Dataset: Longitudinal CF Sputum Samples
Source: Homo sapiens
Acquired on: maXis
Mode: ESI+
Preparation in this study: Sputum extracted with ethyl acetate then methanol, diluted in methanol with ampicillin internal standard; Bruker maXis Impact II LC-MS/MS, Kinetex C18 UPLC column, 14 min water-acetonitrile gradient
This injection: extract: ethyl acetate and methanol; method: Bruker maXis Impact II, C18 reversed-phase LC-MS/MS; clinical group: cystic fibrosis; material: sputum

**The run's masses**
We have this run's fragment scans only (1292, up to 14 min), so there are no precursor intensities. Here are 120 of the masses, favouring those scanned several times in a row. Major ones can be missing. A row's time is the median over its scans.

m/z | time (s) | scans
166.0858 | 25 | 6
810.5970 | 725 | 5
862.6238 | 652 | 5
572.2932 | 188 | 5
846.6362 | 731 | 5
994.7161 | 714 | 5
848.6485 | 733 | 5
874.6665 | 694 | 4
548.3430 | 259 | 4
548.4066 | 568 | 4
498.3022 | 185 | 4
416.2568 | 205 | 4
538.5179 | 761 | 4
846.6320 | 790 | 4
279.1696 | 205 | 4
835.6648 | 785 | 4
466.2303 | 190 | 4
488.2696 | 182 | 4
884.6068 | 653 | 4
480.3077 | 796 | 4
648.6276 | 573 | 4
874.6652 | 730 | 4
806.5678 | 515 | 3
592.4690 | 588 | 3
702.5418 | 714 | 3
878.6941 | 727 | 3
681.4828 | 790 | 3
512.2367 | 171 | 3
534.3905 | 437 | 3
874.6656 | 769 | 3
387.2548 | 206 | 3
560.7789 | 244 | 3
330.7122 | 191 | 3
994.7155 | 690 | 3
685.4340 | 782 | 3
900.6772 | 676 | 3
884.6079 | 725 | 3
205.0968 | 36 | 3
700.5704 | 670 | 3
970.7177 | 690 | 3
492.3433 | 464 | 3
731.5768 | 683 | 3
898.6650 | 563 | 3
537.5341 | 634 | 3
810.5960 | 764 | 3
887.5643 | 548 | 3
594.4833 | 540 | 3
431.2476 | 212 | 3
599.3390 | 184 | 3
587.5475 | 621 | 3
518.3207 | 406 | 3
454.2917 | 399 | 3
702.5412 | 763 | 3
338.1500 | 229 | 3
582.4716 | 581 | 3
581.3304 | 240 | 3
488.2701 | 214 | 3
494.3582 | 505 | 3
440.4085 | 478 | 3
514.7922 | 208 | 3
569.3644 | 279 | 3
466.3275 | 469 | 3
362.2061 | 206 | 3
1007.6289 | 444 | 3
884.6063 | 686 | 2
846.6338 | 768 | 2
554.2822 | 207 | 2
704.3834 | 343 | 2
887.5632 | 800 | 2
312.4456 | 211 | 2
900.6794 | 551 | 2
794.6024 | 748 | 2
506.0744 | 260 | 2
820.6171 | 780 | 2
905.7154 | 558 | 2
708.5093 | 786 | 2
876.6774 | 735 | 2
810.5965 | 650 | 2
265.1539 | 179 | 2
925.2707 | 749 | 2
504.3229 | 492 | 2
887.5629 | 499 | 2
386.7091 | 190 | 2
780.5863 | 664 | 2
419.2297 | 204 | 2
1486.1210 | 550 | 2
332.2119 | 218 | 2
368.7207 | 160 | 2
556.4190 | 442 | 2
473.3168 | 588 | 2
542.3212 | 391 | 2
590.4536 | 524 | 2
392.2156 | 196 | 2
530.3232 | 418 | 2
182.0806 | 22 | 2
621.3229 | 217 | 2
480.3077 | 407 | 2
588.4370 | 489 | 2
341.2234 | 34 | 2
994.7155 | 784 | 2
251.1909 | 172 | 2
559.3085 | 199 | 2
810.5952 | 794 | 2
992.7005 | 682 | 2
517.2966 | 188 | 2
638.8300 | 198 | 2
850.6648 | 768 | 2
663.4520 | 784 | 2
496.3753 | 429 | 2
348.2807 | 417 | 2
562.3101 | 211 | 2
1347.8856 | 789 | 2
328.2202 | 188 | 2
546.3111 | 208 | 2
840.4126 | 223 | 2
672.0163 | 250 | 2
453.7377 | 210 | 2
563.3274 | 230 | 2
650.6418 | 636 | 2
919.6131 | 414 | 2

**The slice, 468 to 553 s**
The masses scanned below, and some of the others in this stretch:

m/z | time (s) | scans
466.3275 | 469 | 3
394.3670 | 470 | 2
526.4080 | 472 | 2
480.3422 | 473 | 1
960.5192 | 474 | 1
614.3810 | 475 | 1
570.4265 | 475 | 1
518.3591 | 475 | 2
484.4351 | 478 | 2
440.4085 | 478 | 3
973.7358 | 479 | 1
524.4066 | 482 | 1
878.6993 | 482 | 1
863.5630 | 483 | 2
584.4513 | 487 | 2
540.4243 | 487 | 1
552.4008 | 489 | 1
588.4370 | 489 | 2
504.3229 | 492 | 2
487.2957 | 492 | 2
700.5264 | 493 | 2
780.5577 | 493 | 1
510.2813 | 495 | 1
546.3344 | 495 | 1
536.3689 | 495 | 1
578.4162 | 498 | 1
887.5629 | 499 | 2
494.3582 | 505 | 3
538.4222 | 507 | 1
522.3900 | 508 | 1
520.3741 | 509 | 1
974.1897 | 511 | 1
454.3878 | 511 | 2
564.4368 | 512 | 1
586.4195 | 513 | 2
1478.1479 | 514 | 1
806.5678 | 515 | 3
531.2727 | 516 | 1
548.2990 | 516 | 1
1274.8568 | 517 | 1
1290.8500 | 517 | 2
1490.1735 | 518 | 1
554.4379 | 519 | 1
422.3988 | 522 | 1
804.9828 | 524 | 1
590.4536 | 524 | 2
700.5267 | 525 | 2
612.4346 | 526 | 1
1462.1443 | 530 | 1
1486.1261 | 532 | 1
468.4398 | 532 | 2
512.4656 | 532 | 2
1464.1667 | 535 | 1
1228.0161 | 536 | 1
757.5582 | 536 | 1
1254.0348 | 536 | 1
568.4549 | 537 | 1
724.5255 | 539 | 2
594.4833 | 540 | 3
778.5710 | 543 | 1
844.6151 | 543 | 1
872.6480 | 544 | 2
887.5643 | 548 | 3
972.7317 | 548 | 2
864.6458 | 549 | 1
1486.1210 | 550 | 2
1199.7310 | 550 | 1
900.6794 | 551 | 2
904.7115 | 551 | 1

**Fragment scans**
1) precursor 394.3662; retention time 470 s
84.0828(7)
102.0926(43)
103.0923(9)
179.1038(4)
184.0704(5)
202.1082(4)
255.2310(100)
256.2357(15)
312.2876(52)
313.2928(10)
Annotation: Tentative composition C25H48NO2+. Another ion of the same compound would help confirm this.
Peak formulas, by exact mass: 255.2310: C16H31O2+ | 312.2876: C19H38NO2+

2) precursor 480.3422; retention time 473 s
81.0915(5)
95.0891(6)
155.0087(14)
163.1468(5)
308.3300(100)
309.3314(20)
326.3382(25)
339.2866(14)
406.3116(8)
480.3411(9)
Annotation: Tentatively the lipid LPE O-19:1 (C24H50NO6P, [M+H]+).
Peak formulas, by exact mass: 163.1468: C12H19+ | 308.3300: C21H42N+ | 480.3411: C24H51NO6P+ (precursor)

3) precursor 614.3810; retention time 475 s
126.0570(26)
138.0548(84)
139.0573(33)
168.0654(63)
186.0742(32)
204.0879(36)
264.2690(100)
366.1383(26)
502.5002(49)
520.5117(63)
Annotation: Low-mass fragments fit 168.0654 C8H10NO3+, 138.0548 C7H8NO2+. Formula: undetermined. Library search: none.

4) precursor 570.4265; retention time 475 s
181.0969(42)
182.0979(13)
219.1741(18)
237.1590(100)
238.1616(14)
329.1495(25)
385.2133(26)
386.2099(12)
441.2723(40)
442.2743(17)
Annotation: Tentative composition C34H56N3O4+. Another ion of the same compound would help confirm this.
Peak formulas, by exact mass: 181.0969: C9H13N2O2+ | 219.1741: C15H23O+ | 237.1590: C13H21N2O2+ | 329.1495: C18H21N2O4+ | 441.2723: C26H37N2O4+

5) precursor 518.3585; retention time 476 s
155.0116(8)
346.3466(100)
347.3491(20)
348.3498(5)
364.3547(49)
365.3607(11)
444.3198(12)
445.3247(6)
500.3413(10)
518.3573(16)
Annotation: Tentative composition C27H53NO6P+. A better scan would help confirm this.
Peak formulas, by exact mass: 346.3466: C24H44N+ | 518.3573: C27H53NO6P+ (precursor)

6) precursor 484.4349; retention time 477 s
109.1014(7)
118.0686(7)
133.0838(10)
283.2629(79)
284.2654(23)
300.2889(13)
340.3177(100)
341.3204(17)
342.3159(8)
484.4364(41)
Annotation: Tentative composition C29H58NO4+.

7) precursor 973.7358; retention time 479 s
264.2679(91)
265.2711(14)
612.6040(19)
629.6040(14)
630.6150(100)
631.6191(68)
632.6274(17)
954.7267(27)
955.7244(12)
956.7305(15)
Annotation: [M+H]+ of Hex2Cer 42:2;O2, C54H101NO13. What was isolated is the M+1 isotope of that ion.

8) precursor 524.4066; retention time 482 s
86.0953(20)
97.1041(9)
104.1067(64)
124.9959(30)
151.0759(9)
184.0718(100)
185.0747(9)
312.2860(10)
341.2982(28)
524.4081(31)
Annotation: Likely formula C27H58NO6P ([M+H]+, ion C27H59NO6P+).

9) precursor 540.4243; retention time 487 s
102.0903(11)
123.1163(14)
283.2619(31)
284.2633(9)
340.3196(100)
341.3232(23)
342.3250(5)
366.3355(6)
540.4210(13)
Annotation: Likely formula C31H57NO6 ([M+H]+, ion C31H58NO6+).
Chance of each structure for C31H57NO6 [M+H]+: CCCCCCCCCCCCCCCC(=O)OCCN1C(C)(C)CC(OC(=O)CCC(=O)O)CC1(C)C (in silico): 0.23 | other: 0.77
Peak formulas, by exact mass: 102.0903: C5H12NO+ | 123.1163: C9H15+ | 283.2619: C18H35O2+ | 340.3196: C21H42NO2+ | 366.3355: C23H44NO2+ | 540.4210: C31H58NO6+ (precursor)

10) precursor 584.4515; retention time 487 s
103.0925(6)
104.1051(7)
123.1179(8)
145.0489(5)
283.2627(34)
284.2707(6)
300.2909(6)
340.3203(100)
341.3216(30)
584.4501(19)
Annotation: Likely formula C33H61NO7 ([M+H]+, ion C33H62NO7+). A better scan would help confirm this.
Chance of each structure for C33H61NO7 [M+H]+: CCCCCCCCCCCCCCCC(=O)OCCN1C(C)(C)CC(OC(=O)CCC(=O)OCCO)CC1(C)C (in silico): 0.17 | other: 0.83
Peak formulas, by exact mass: 145.0489: C6H9O4+ | 283.2627: C18H35O2+ | 340.3203: C21H42NO2+ | 584.4501: C33H62NO7+ (precursor)

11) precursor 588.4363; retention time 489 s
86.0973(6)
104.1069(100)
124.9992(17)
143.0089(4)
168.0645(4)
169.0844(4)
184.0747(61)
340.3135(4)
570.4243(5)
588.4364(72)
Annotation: Likely formula C32H64NO7P ([M+H-H2O]+, ion C32H63NO6P+).
Peak formulas, by exact mass: 104.1069: C5H14NO+ | 124.9992: C2H6O4P+ | 570.4243: C32H61NO5P+ | 588.4364: C32H63NO6P+ (precursor)

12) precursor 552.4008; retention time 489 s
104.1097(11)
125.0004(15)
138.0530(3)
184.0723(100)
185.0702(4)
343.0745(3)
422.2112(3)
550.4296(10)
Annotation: Tentatively the lipid LPC 20:0 (C28H58NO7P, [M+H]+). A better scan would help confirm this.
Peak formulas, by exact mass: 125.0004: C2H6O4P+

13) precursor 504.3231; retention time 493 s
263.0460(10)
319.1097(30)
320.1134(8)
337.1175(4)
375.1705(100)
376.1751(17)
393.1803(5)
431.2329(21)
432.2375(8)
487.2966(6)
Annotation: [M+NH4]+ of C29H43O4P; best candidate, uncertain: CC(C)(C)c1cc2c(c(C(C)(C)C)c1)OP(=O)(O)Oc1c(cc(C(C)(C)C)cc1C(C)(C)C)C2.
Chance of each structure for C29H43O4P [M+NH4]+: CC(C)(C)c1cc2c(c(C(C)(C)C)c1)OP(=O)(O)Oc1c(cc(C(C)(C)C)cc1C(C)(C)C)C2: 0.61 | other: 0.39
Peak formulas, by exact mass: 263.0460: C13H12O4P+ | 319.1097: C17H20O4P+ | 375.1705: C21H28O4P+ | 431.2329: C25H36O4P+ | 487.2966: C29H44O4P+

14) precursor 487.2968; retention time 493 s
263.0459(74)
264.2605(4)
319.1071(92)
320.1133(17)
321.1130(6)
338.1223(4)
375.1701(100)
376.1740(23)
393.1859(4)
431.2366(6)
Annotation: Appears at about the same time as scan 13, and the two masses fit one molecule, C29H43O4P, as [M+NH4]+ there and [M+H]+ here. That would make the ion C29H44O4P+.
Chance of each structure for C29H43O4P [M+H]+: CC(C)(C)c1cc2c(c(C(C)(C)C)c1)OP(=O)(O)Oc1c(cc(C(C)(C)C)cc1C(C)(C)C)C2: 0.49 | other: 0.51
Peak formulas, by exact mass: 263.0459: C13H12O4P+ | 319.1071: C17H20O4P+ | 375.1701: C21H28O4P+

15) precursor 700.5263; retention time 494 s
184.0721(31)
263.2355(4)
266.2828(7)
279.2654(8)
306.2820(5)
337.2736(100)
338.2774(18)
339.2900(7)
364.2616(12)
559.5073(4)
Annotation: Likely formula C39H74NO7P ([M+H]+, ion C39H75NO7P+).
Peak formulas, by exact mass: 266.2828: C18H36N+ | 337.2736: C21H37O3+ | 339.2900: C21H39O3+ | 559.5073: C37H67O3+

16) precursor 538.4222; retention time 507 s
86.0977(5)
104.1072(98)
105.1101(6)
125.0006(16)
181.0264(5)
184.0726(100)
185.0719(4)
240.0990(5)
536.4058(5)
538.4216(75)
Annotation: Tentatively the lipid LPC O-20:0 (C28H60NO6P, [M+H]+).
Peak formulas, by exact mass: 104.1072: C5H14NO+ | 181.0264: C5H10O5P+ | 240.0990: C8H19NO5P+ | 538.4216: C28H61NO6P+ (precursor)

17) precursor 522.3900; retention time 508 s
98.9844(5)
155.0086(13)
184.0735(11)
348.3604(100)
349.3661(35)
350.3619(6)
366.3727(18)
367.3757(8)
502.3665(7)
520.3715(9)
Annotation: Tentatively the lipid LPE O-22:1 (C27H56NO6P, [M+H]+).
Peak formulas, by exact mass: 98.9844: H4O4P+ | 348.3604: C24H46N+ | 366.3727: C24H48NO+

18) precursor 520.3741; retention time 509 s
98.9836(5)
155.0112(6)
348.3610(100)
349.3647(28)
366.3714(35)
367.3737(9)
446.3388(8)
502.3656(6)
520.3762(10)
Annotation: Likely the lipid LPE O-22:2 (C27H54NO6P, [M+H]+).
Peak formulas, by exact mass: 98.9836: H4O4P+ | 348.3610: C24H46N+ | 366.3714: C24H48NO+ | 446.3388: C24H49NO4P+ | 502.3656: C27H53NO5P+ | 520.3762: C27H55NO6P+ (precursor)

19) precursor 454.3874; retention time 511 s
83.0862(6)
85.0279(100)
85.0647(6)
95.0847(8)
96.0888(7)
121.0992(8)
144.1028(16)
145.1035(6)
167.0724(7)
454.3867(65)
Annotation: Ion formula C27H52NO4+; adduct and structure open.
Peak formulas, by exact mass: 83.0862: C6H11+ | 85.0279: C4H5O2+ | 85.0647: C5H9O+ | 95.0847: C7H11+ | 454.3867: C27H52NO4+ (precursor)

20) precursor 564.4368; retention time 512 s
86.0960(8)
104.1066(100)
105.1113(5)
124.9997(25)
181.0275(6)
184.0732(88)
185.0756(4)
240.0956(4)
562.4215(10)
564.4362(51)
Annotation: Tentatively the lipid LPC O-22:1 (C30H62NO6P, [M+H]+).
Peak formulas, by exact mass: 86.0960: C5H12N+ | 104.1066: C5H14NO+ | 124.9997: C2H6O4P+ | 564.4362: C30H63NO6P+ (precursor)

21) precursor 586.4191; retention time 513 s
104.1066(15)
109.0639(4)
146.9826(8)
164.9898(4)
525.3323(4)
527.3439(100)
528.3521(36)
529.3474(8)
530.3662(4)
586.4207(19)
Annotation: Appears at about the same time as scan 20, and the two masses fit one molecule, C30H62NO6P, as [M+H]+ there and [M+Na]+ here. Likely the lipid LPC O-22:1 (C30H62NO6P, [M+Na]+).
Peak formulas, by exact mass: 104.1066: C5H14NO+ | 109.0639: C7H9O+ | 527.3439: C27H53NaO6P+ | 586.4207: C30H62NNaO6P+ (precursor)

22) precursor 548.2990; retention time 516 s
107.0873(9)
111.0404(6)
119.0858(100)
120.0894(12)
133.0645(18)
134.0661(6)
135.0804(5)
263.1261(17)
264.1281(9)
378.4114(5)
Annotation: Tentative composition C34H38N5O2+. A better scan would help confirm this.
Peak formulas, by exact mass: 119.0858: C9H11+ | 133.0645: C9H9O+ | 135.0804: C9H11O+

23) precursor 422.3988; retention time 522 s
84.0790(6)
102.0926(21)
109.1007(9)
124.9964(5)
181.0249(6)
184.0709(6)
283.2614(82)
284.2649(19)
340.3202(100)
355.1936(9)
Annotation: Low-mass fragments fit 109.1007 C8H13+. Formula candidates: C27H52NO2+ 0.47. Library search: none.

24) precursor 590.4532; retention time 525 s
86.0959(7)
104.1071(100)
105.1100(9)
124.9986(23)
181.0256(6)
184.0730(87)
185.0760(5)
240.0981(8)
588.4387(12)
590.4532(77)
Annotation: Likely formula C32H64NO6P ([M+H]+, ion C32H65NO6P+). Likely class: Glycerophospholipids.
Peak formulas, by exact mass: 86.0959: C5H12N+ | 104.1071: C5H14NO+ | 124.9986: C2H6O4P+ | 181.0256: C5H10O5P+ | 240.0981: C8H19NO5P+ | 590.4532: C32H65NO6P+ (precursor)

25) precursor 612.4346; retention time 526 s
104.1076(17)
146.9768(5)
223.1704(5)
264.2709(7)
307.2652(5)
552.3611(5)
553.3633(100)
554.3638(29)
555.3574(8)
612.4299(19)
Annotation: Comes out with scan 24, and together they fit one molecule, C32H64NO6P, as [M+H]+ there and [M+Na]+ here. Tentatively the lipid LPC O-24:2 (C32H64NO6P, [M+Na]+). Another ion of the same compound would help confirm this.
Peak formulas, by exact mass: 104.1076: C5H14NO+ | 553.3633: C29H55NaO6P+ | 612.4299: C32H64NNaO6P+ (precursor)

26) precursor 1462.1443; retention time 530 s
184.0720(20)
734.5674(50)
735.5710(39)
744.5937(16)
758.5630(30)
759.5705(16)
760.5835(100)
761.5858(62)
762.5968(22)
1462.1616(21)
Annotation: Tentative composition C80H164N2NaO14P2+. Another ion of the same compound would help confirm this. Some main peaks are unassigned, so the spectrum may be mixed.

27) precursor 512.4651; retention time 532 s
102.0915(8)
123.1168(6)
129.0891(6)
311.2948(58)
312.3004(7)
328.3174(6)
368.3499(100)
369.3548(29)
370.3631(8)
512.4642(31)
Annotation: Tentative composition C31H62NO4+.
Peak formulas, by exact mass: 102.0915: C5H12NO+ | 123.1168: C9H15+ | 311.2948: C20H39O2+ | 368.3499: C23H46NO2+ | 512.4642: C31H62NO4+ (precursor)

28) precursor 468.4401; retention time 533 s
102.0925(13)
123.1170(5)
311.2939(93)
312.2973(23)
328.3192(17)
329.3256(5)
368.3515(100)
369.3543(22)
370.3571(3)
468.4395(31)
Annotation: [M+H]+ of C29H57NO3; a weak lead is CCCCCCCCCCCCCCCCCC(=O)OCCN1C(C)(C)CC(O)CC1(C)C or something close to it.
Peak formulas, by exact mass: 123.1170: C9H15+ | 311.2939: C20H39O2+ | 328.3192: C20H42NO2+ | 368.3515: C23H46NO2+ | 468.4395: C29H58NO3+ (precursor)

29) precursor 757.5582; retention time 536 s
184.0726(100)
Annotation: Tentatively the lipid PC 34:3 (C42H78NO8P, [M+H]+). What was isolated is the M+1 isotope of that ion.

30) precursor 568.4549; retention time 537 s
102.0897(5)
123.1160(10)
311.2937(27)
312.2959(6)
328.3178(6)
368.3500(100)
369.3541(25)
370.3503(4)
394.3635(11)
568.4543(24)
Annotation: Likely formula C33H61NO6 ([M+H]+, ion C33H62NO6+). A better scan would help confirm this.
Chance of each structure for C33H61NO6 [M+H]+: CCCCCCCCCCCCCCCCCC(=O)OCCN1C(C)(C)CC(OC(=O)CCC(=O)O)CC1(C)C (in silico): 0.18 | other: 0.82
Peak formulas, by exact mass: 123.1160: C9H15+ | 311.2937: C20H39O2+ | 368.3500: C23H46NO2+ | 568.4543: C33H62NO6+ (precursor)

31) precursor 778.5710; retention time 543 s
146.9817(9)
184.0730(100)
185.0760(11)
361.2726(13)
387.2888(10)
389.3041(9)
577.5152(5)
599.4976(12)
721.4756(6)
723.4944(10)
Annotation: Likely formula C45H80NO7P ([M+H]+, ion C45H81NO7P+).
Peak formulas, by exact mass: 361.2726: C23H37O3+ | 387.2888: C25H39O3+ | 389.3041: C25H41O3+ | 577.5152: C37H69O4+

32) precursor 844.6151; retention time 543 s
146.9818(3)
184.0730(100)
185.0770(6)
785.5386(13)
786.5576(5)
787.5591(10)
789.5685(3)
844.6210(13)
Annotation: Tentative composition C48H88NNaO7P+.
Peak formulas, by exact mass: 787.5591: C45H81NaO7P+ | 844.6210: C48H88NNaO7P+ (precursor)

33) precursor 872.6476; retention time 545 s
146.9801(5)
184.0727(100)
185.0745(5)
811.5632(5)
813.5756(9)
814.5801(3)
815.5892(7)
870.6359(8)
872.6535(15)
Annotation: Tentative composition C52H91NO7P+. A better scan would help confirm this.
Peak formulas, by exact mass: 813.5756: C49H82O7P+ | 815.5892: C49H84O7P+ | 872.6535: C52H91NO7P+ (precursor)

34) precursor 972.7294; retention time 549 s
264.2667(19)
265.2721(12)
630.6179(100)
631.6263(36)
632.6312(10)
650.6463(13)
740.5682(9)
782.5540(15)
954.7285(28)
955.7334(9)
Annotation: Likely formula C54H101NO13 ([M+H]+, ion C54H102NO13+). Likely class: Sphingolipids.
Peak formulas, by exact mass: 264.2667: C18H34N+ | 630.6179: C42H80NO2+ | 740.5682: C42H78NO9+ | 782.5540: C44H78O11+•

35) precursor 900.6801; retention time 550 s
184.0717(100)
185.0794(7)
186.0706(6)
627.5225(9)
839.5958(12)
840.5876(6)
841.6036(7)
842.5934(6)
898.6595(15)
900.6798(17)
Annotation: Tentatively the lipid PC 46:6 (C54H96NO8P, [M+H-H2O]+).
Peak formulas, by exact mass: 185.0794: C9H13O4+ | 900.6798: C54H95NO7P+ (precursor)

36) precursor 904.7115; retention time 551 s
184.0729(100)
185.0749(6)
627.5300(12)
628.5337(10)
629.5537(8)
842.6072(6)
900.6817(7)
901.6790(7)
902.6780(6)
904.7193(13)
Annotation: Tentatively the lipid PC O-46:6 (C54H98NO7P, [M+H]+).

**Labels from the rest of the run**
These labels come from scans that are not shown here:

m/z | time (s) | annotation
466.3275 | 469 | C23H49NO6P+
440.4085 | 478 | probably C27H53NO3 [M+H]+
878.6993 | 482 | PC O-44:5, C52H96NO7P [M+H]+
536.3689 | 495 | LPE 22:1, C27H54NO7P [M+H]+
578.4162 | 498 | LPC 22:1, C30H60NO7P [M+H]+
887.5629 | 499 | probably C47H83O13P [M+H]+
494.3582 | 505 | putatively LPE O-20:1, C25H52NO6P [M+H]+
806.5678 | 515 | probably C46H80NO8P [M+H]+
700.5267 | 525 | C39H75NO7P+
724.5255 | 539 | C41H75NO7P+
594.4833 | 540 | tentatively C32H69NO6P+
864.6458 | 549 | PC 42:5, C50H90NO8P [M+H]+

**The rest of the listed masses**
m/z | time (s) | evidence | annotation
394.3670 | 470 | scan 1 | tentatively C25H48NO2+
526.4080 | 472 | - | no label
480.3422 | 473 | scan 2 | tentatively LPE O-19:1, C24H50NO6P [M+H]+
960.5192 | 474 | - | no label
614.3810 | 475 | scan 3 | no label
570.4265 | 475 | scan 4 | tentatively C34H56N3O4+
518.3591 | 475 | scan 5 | tentatively C27H53NO6P+
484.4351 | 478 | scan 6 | tentatively C29H58NO4+
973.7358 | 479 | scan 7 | perhaps an isotope peak of C54H102NO13+
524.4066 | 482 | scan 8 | probably C27H58NO6P [M+H]+
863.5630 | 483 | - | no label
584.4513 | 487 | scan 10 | probably C33H61NO7 [M+H]+
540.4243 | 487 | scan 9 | probably C31H57NO6 [M+H]+
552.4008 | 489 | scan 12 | tentatively LPC 20:0, C28H58NO7P [M+H]+
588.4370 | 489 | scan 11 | probably C32H64NO7P [M+H-H2O]+
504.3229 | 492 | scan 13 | tentatively CC(C)(C)c1cc2c(c(C(C)(C)C)c1)OP(=O)(O)Oc1c(cc(C(C)(C)C)cc1C(C)(C)C)C2, C29H43O4P [M+NH4]+, usually a lab contaminant
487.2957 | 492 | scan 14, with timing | probably [M+H]+ of the molecule that gives 504.3229 (C29H43O4P), usually a lab contaminant
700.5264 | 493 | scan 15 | probably C39H74NO7P [M+H]+
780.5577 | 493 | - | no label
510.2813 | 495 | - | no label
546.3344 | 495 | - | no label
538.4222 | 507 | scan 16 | tentatively LPC O-20:0, C28H60NO6P [M+H]+
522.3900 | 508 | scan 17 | tentatively LPE O-22:1, C27H56NO6P [M+H]+
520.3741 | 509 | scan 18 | likely LPE O-22:2, C27H54NO6P [M+H]+
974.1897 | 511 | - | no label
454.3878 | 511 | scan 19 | C27H52NO4+
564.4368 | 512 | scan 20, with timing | probably [M+H]+ of the molecule that gives 586.4195 (likely LPC O-22:1)
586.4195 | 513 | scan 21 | likely LPC O-22:1, C30H62NO6P [M+Na]+
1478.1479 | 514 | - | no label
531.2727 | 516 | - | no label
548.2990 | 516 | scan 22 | tentatively C34H38N5O2+
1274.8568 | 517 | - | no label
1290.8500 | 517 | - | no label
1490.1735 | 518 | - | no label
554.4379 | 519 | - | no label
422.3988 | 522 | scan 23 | no label
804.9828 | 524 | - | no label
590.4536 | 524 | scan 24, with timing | probably [M+H]+ of the molecule that gives 612.4346 (tentatively LPC O-24:2)
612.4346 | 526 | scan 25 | tentatively LPC O-24:2, C32H64NO6P [M+Na]+
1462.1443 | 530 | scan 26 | tentatively C80H164N2NaO14P2+ (the spectrum may be mixed)
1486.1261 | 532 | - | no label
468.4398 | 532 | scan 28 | tentatively CCCCCCCCCCCCCCCCCC(=O)OCCN1C(C)(C)CC(O)CC1(C)C or an isomer, C29H57NO3 [M+H]+, usually a lab contaminant
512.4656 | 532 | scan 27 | tentatively C31H62NO4+
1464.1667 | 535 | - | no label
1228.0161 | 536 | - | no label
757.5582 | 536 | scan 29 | perhaps an isotope peak of C42H79NO8P+
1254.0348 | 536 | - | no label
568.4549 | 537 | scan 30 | probably C33H61NO6 [M+H]+
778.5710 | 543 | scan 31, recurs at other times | probably C45H80NO7P [M+H]+ (perhaps background, or a peak's tail)
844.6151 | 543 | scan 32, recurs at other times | tentatively C48H88NNaO7P+ (perhaps background, or a peak's tail)
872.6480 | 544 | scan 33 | tentatively C52H91NO7P+
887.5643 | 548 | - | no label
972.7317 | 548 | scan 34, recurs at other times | probably C54H101NO13 [M+H]+ (perhaps background, or a peak's tail)
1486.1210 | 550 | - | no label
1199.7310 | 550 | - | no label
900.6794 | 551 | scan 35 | tentatively PC 46:6, C54H96NO8P [M+H-H2O]+
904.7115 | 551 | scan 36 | tentatively PC O-46:6, C54H98NO7P [M+H]+

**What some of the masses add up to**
- At 492 s, 2 masses probably come from one molecule, tentatively CC(C)(C)c1cc2c(c(C(C)(C)C)c1)OP(=O)(O)Oc1c(cc(C(C)(C)C)cc1C(C)(C)C)C2 (C29H43O4P), usually a lab contaminant: 504.3229 [M+NH4]+ and 487.2957 [M+H]+.
- At 513 s, 2 masses probably come from one molecule, likely LPC O-22:1 (C30H62NO6P): 586.4195 [M+Na]+ and 564.4368 [M+H]+.
- At 526 s, 2 masses probably come from one molecule, tentatively LPC O-24:2 (C32H64NO6P): 612.4346 [M+Na]+ and 590.4536 [M+H]+.